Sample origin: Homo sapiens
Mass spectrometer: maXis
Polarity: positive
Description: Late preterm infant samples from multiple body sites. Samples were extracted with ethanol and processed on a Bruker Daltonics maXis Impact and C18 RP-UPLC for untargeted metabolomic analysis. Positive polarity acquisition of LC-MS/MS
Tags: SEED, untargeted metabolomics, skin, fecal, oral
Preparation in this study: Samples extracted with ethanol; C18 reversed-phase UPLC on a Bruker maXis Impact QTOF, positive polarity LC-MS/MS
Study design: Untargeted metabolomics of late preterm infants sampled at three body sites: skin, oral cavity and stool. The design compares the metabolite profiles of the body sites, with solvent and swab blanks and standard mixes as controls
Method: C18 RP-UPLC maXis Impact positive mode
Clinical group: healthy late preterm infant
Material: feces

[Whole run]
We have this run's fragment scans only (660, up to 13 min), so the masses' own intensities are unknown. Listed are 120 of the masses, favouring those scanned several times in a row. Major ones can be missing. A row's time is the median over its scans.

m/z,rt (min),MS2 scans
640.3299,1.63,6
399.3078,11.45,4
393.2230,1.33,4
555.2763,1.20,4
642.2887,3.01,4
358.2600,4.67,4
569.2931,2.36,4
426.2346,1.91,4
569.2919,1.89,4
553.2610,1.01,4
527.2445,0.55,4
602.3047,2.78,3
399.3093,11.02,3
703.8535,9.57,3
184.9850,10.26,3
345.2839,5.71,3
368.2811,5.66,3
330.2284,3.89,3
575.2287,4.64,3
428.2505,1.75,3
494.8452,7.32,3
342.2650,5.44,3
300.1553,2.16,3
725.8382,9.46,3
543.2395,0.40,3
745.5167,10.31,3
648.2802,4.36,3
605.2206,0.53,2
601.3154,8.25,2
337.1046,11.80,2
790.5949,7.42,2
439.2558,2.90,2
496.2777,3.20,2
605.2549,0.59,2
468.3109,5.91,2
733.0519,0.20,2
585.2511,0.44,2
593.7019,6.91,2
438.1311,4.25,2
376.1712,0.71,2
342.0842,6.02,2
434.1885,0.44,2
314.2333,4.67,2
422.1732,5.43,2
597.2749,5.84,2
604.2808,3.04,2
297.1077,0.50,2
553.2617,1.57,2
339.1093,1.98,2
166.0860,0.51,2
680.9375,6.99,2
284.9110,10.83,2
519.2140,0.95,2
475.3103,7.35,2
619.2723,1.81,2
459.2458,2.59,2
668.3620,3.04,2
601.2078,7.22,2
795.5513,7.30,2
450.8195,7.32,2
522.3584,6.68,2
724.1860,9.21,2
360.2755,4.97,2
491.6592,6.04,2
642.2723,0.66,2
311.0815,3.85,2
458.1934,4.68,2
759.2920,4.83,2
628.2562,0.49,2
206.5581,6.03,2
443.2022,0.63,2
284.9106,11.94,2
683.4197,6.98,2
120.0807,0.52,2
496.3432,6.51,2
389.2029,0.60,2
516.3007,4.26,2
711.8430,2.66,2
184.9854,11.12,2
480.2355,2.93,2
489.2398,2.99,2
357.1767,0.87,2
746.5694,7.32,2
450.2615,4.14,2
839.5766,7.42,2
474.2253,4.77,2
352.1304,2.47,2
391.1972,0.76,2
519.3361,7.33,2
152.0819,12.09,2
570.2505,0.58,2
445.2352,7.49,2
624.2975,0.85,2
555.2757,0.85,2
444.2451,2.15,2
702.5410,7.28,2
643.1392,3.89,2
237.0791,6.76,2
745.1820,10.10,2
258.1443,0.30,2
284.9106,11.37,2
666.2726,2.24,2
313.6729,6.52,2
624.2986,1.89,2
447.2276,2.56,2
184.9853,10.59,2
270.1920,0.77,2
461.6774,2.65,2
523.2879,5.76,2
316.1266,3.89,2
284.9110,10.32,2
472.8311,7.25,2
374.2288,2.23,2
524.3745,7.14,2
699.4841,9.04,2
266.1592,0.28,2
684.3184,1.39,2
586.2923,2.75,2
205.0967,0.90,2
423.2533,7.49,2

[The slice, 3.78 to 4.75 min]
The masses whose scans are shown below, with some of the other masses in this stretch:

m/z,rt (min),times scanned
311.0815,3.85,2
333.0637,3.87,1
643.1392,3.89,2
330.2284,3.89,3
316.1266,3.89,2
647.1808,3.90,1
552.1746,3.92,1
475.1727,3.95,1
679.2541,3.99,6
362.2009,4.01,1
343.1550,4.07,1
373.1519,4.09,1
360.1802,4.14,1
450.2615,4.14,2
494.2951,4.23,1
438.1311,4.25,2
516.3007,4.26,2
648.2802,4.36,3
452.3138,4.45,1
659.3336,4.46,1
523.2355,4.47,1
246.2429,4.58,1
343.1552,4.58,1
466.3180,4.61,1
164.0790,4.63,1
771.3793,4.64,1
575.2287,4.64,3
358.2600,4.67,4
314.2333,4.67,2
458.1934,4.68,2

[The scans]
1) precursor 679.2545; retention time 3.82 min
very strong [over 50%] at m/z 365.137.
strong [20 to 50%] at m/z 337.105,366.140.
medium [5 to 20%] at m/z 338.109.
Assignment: Ranked ion formulas (unconfirmed): C40H39O10+, score 0.19. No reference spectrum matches.

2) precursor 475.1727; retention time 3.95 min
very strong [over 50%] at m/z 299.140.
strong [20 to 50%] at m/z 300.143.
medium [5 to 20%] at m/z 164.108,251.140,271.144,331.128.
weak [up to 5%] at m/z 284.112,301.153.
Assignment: Losses from the precursor: C6H8O6 to 299.140. Ranked ion formulas (unconfirmed): C23H27N2O9+, score 0.11. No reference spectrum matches.

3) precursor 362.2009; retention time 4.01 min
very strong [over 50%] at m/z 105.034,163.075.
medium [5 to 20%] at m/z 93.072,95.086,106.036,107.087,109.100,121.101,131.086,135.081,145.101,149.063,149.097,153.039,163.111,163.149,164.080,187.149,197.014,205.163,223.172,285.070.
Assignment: By mass alone: 107.087 C8H11+, 95.086 C7H11+, 93.072 C7H9+. Ranked ion formulas (unconfirmed): C17H32NO5S+, score 0.27. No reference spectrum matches.

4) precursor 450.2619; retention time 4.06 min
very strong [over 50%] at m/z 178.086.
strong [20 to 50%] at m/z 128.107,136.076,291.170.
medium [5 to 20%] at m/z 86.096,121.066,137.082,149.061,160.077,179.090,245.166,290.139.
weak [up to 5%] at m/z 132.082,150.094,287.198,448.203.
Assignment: C23H36N3O6+; most likely C23H35N3O6 as [M+H]+. No structure assigned.
Peak assignments: 291.170: C16H23N2O3+; 290.139: C16H20NO4+; 245.166: C15H21N2O+; 178.086: C10H12NO2+; 160.077: C10H10NO+; 149.061: C9H9O2+; 137.082: C5H13O4+; 136.076: C8H10NO+; 132.082: C9H10N+; 128.107: C7H14NO+; 121.066: C8H9O+; 86.096: C5H12N+

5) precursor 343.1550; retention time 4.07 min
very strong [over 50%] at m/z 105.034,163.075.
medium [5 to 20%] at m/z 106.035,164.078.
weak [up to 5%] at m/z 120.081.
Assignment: [M+H]+ of C20H22O5; best candidate, uncertain: Di(propylene glycol) dibenzoate, CC(COCC(C)OC(=O)c1ccccc1)OC(=O)c1ccccc1. Class: Benzene and substituted derivatives.
Candidates for C20H22O5 [M+H]+, with the chance of each: Di(propylene glycol) dibenzoate, CC(COCC(C)OC(=O)c1ccccc1)OC(=O)c1ccccc1: 0.61; 2-(2-benzoyloxypropoxy)propyl benzoate, CC(COC(=O)c1ccccc1)OCC(C)OC(=O)c1ccccc1: 0.11; 3-(3-benzoyloxypropoxy)propyl benzoate, O=C(OCCCOCCCOC(=O)c1ccccc1)c1ccccc1: 0.10; 2-(1-benzoyloxypropan-2-yloxy)propyl benzoate, CC(COC(=O)c1ccccc1)OC(C)COC(=O)c1ccccc1: 0.09; other: 0.09
Peak assignments: 163.075: C10H11O2+; 105.034: C7H5O+

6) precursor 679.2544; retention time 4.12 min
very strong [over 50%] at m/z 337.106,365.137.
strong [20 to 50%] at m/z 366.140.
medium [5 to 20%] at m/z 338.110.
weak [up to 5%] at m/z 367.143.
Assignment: Ranked ion formulas (unconfirmed): C40H39O10+, score 0.17. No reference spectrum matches.

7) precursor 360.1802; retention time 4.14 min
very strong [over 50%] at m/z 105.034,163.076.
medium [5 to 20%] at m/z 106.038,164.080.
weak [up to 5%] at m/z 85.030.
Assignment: [M+NH4]+ of C20H22O5; best candidate, uncertain: Di(propylene glycol) dibenzoate, CC(COCC(C)OC(=O)c1ccccc1)OC(=O)c1ccccc1. Class: Benzene and substituted derivatives.
Candidates for C20H22O5 [M+NH4]+, with the chance of each: Di(propylene glycol) dibenzoate, CC(COCC(C)OC(=O)c1ccccc1)OC(=O)c1ccccc1: 0.63; 2-(2-benzoyloxypropoxy)propyl benzoate, CC(COC(=O)c1ccccc1)OCC(C)OC(=O)c1ccccc1: 0.14; 2-(1-benzoyloxypropan-2-yloxy)propyl benzoate, CC(COC(=O)c1ccccc1)OC(C)COC(=O)c1ccccc1: 0.06; 3-(3-benzoyloxypropoxy)propyl benzoate, O=C(OCCCOCCCOC(=O)c1ccccc1)c1ccccc1: 0.04; other: 0.13
Peak assignments: 163.076: C10H11O2+; 105.034: C7H5O+; 85.030: C4H5O2+

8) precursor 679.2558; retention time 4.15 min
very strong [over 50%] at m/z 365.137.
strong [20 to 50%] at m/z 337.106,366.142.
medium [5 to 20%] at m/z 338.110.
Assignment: Ranked ion formulas (unconfirmed): C40H39O10+, score 0.19. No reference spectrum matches.

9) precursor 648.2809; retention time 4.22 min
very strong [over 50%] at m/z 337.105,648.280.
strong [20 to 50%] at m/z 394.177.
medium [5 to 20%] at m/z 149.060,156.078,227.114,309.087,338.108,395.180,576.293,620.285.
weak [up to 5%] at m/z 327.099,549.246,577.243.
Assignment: Ranked ion formulas (unconfirmed): C36H42NO10+, score 0.51; C31H42N3O12+, score 0.12. Top candidate: [M+H]+ of C36H41NO10. If C36H42NO10+: fragments: 620.285 C35H42NO9+, 577.243 C33H37O9+, 576.293 C34H42NO7+, 549.246 C32H37O8+, 227.114 C8H19O7+, 149.060 C9H9O2+. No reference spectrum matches.

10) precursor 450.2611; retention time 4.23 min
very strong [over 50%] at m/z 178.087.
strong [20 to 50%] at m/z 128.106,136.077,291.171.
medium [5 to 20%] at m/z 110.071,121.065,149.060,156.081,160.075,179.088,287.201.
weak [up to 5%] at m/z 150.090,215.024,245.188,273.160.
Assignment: C23H36N3O6+; most likely C23H35N3O6 as [M+H]+. No structure assigned.
Peak assignments: 291.171: C16H23N2O3+; 273.160: C16H21N2O2+; 178.087: C10H12NO2+; 160.075: C10H10NO+; 156.081: C11H10N+; 150.090: C9H12NO+; 149.060: C9H9O2+; 136.077: C8H10NO+; 128.106: C7H14NO+; 121.065: C8H9O+; 110.071: C5H8N3+

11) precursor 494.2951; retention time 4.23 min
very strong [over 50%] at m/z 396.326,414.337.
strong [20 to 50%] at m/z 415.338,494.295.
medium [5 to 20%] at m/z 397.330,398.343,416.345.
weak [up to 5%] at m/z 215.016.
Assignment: C27H44NO5S+; most likely C27H43NO5S as [M+H]+. No structure assigned.
Peak assignments: 494.295: C27H44NO5S+ precursor; 414.337: C27H44NO2+ loss of SO3; 398.343: C27H44NO+ loss of O4S; 396.326: C27H42NO+ loss of H2O4S

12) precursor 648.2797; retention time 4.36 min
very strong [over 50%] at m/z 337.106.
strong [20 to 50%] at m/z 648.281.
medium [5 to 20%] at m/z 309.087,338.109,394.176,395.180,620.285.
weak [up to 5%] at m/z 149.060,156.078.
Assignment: Ranked ion formulas (unconfirmed): C36H42NO10+, score 0.39; C31H42N3O12+, score 0.15. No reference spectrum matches.

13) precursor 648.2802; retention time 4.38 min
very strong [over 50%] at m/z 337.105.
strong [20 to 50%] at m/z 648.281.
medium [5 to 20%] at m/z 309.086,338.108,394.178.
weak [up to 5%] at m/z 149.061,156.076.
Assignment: Ranked ion formulas (unconfirmed): C36H42NO10+, score 0.20. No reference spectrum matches.

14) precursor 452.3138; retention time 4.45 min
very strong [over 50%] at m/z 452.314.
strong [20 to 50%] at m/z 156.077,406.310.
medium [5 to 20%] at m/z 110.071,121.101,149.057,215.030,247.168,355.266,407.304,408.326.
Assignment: C24H42N3O5+; most likely C24H41N3O5 as [M+H]+. No structure assigned. Class: Carboxylic acids and derivatives.
Candidates for C24H41N3O5 [M+H]+, with the chance of each: O=C(O)CCCCCCCCCCCCCCCCC(=O)NC(Cc1cnc[nH]1)C(=O)O (in silico): 0.12; O=C(CCCCCCCC1OC1CCCCCCCCO)NC(Cc1cnc[nH]1)C(=O)O (in silico): 0.04; other: 0.84
Peak assignments: 452.314: C24H42N3O5+ precursor; 408.326: C23H42N3O3+ loss of CO2; 406.310: C23H40N3O3+ loss of CH2O2; 156.077: C6H10N3O2+; 149.057: C4H9N2O4+; 121.101: C9H13+; 110.071: C5H8N3+

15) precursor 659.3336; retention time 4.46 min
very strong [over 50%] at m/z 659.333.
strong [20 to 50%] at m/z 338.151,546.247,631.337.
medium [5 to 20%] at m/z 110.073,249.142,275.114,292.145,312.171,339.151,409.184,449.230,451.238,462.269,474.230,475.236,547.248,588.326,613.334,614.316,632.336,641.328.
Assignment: Losses from the precursor: H2O to 641.328, CO to 631.337, CH3NO to 614.316, CH2O2 to 613.334. No confident formula. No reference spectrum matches.

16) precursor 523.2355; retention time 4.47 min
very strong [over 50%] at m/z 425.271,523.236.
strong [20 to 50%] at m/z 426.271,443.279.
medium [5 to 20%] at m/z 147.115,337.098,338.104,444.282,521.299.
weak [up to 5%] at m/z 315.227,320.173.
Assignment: Losses from the precursor: SO3 to 443.279. Ranked ion formulas (unconfirmed): C27H41O6P2+, score 0.13. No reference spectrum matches.

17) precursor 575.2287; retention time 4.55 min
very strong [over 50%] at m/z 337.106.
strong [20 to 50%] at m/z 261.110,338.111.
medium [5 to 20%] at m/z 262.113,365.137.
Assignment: Ion formula probably C31H36NaO9+.

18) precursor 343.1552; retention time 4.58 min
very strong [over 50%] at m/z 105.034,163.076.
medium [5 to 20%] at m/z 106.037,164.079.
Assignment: [M+H]+ of C20H22O5; best candidate, uncertain: Di(propylene glycol) dibenzoate, CC(COCC(C)OC(=O)c1ccccc1)OC(=O)c1ccccc1. Class: Benzene and substituted derivatives.
Candidates for C20H22O5 [M+H]+, with the chance of each: Di(propylene glycol) dibenzoate, CC(COCC(C)OC(=O)c1ccccc1)OC(=O)c1ccccc1: 0.61; 2-(2-benzoyloxypropoxy)propyl benzoate, CC(COC(=O)c1ccccc1)OCC(C)OC(=O)c1ccccc1: 0.11; 3-(3-benzoyloxypropoxy)propyl benzoate, O=C(OCCCOCCCOC(=O)c1ccccc1)c1ccccc1: 0.10; 2-(1-benzoyloxypropan-2-yloxy)propyl benzoate, CC(COC(=O)c1ccccc1)OC(C)COC(=O)c1ccccc1: 0.09; other: 0.09
Peak assignments: 163.076: C10H11O2+; 105.034: C7H5O+

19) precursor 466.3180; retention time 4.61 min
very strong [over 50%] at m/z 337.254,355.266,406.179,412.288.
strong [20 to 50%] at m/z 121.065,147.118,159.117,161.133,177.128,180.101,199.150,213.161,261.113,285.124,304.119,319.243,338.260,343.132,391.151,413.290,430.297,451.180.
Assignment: Likely glycohyocholic acid, CC(CCC(=O)NCC(=O)O)C1CCC2C3C(O)C(O)C4CC(O)CCC4(C)C3CCC12C or a close isomer (C26H43NO6, [M+H]+). Class: Steroids and steroid derivatives.
Candidates for C26H43NO6 [M+H]+, with the chance of each: glycohyocholic acid, CC(CCC(=O)NCC(=O)O)C1CCC2C3C(O)C(O)C4CC(O)CCC4(C)C3CCC12C: 0.22; CC(CCC(=O)NCC(=O)O)C1CCC2C3CC(O)C4CC(O)CCC4(C)C3CC(O)C12C: 0.10; CC(CCC(=O)NCC(=O)O)C1CCC2C3(O)CCC4CC(O)CCC4(C)C3CC(O)C12C: 0.05; CC12CCC3C(CCC4CCC(O)C(O)C43C)C1CCC2C(CO)CCC(=O)NCC(=O)O: 0.04; CC(CCC(=O)NCC(=O)O)C1CCC2C3CC(O)C4(O)CC(O)CCC4(C)C3CCC12C: 0.04; other: 0.55
Peak assignments: 430.297: C26H40NO4+ loss of 2 H2O; 412.288: C26H38NO3+ loss of 3 H2O; 355.266: C24H35O2+; 337.254: C24H33O+; 319.243: C24H31+; 199.150: C15H19+; 180.101: C10H14NO2+; 177.128: C12H17O+; 161.133: C12H17+; 159.117: C12H15+; 147.118: C11H15+; 121.065: C8H9O+

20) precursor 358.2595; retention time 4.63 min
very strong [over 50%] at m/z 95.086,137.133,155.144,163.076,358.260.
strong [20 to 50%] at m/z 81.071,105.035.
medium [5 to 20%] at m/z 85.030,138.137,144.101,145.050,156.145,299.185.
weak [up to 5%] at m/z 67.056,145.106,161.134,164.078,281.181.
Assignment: C19H36NO5+; most likely C19H35NO5 as [M+H]+. No structure assigned.
Peak assignments: 358.260: C19H36NO5+ precursor; 299.185: C16H27O5+ loss of C3H9N; 163.076: C10H11O2+; 161.134: C12H17+; 155.144: C10H19O+; 145.050: C6H9O4+; 144.101: C7H14NO2+; 137.133: C10H17+; 105.035: C7H5O+; 95.086: C7H11+; 85.030: C4H5O2+; 81.071: C6H9+; 67.056: C5H7+

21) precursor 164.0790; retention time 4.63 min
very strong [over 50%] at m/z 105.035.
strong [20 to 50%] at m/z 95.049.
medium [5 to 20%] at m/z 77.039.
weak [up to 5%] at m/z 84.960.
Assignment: C10H11O2+; most likely C10H10O2 as [M+H]+. No structure assigned. The selected precursor is its M+1 isotope peak.

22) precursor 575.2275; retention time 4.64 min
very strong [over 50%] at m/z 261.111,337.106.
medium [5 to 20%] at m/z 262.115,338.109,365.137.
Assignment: Ion formula probably C31H36NaO9+.

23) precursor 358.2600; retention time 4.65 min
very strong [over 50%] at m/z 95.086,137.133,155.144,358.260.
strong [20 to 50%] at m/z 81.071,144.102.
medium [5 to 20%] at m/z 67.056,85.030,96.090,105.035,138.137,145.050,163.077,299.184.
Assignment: C19H36NO5+; most likely C19H35NO5 as [M+H]+. No structure assigned.
Peak assignments: 358.260: C19H36NO5+ precursor; 299.184: C16H27O5+ loss of C3H9N; 163.077: C10H11O2+; 155.144: C10H19O+; 145.050: C6H9O4+; 144.102: C7H14NO2+; 137.133: C10H17+; 105.035: C7H5O+; 95.086: C7H11+; 85.030: C4H5O2+; 81.071: C6H9+

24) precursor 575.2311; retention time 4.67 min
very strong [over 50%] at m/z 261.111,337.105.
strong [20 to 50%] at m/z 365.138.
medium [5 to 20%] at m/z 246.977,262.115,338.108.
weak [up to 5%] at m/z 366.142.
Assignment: Ion formula probably C31H36NaO9+.

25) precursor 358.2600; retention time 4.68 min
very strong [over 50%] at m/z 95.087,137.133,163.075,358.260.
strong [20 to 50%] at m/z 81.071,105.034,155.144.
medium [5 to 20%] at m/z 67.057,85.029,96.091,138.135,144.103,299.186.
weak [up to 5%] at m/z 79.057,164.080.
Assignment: C19H36NO5+; most likely C19H35NO5 as [M+H]+. No structure assigned.
Peak assignments: 358.260: C19H36NO5+ precursor; 299.186: C16H27O5+ loss of C3H9N; 163.075: C10H11O2+; 155.144: C10H19O+; 144.103: C7H14NO2+; 137.133: C10H17+; 105.034: C7H5O+; 95.087: C7H11+; 85.029: C4H5O2+; 81.071: C6H9+

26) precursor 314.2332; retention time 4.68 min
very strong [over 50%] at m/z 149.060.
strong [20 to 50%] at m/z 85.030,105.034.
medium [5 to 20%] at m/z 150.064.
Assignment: Composition C17H32NO4+; not identified further. This scan alone may not settle the call.
Peak assignments: 149.060: C9H9O2+; 105.034: C7H5O+; 85.030: C4H5O2+

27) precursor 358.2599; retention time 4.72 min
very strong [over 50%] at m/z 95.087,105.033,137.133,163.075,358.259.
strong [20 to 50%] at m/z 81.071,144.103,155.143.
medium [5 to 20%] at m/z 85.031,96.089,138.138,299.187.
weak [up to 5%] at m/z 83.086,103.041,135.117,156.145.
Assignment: C19H36NO5+; most likely C19H35NO5 as [M+H]+. No structure assigned.
Peak assignments: 358.259: C19H36NO5+ precursor; 299.187: C16H27O5+ loss of C3H9N; 163.075: C10H11O2+; 155.143: C10H19O+; 144.103: C7H14NO2+; 137.133: C10H17+; 135.117: C10H15+; 105.033: C7H5O+; 95.087: C7H11+; 83.086: C6H11+; 81.071: C6H9+

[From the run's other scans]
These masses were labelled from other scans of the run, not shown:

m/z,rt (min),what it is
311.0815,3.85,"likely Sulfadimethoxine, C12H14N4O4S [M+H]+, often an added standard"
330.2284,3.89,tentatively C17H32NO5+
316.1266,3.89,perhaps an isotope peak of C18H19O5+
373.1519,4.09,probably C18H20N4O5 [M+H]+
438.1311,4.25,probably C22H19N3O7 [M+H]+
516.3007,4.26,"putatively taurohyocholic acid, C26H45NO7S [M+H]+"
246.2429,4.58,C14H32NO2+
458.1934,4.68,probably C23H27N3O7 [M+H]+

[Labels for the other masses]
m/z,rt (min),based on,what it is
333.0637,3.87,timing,"probably [M+Na]+ of the molecule that gives 311.0815 (likely Sulfadimethoxine), often an added standard"
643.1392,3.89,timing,"probably [2M+Na]+ of the molecule that gives 311.0815 (likely Sulfadimethoxine), often an added standard"
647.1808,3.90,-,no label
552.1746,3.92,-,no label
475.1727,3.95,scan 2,no label
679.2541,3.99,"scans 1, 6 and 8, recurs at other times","no label (perhaps background, or a peak's tail)"
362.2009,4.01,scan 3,no label
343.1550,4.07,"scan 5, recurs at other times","tentatively Di(propylene glycol) dibenzoate, C20H22O5 [M+H]+, usually a lab contaminant (perhaps background, or a peak's tail)"
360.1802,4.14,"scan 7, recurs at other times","tentatively Di(propylene glycol) dibenzoate, C20H22O5 [M+NH4]+, usually a lab contaminant (perhaps background, or a peak's tail)"
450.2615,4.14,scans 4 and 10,probably C23H35N3O6 [M+H]+
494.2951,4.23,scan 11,probably C27H43NO5S [M+H]+
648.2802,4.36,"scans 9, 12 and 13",no label
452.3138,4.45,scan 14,probably C24H41N3O5 [M+H]+
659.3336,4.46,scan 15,no label
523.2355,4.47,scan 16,no label
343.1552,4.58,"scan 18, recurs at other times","tentatively Di(propylene glycol) dibenzoate, C20H22O5 [M+H]+, usually a lab contaminant (perhaps background, or a peak's tail)"
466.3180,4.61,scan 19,"likely glycohyocholic acid or an isomer, C26H43NO6 [M+H]+"
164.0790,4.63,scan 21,perhaps an isotope peak of C10H11O2+
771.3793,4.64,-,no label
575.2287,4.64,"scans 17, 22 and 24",tentatively C31H36NaO9+
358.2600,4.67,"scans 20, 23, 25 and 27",probably C19H35NO5 [M+H]+
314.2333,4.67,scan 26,probably C17H32NO4+

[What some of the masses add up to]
- At 3.85 min, 3 masses probably come from one molecule, likely Sulfadimethoxine (C12H14N4O4S), often an added standard: 311.0815 [M+H]+, 333.0637 [M+Na]+ and 643.1392 [2M+Na]+.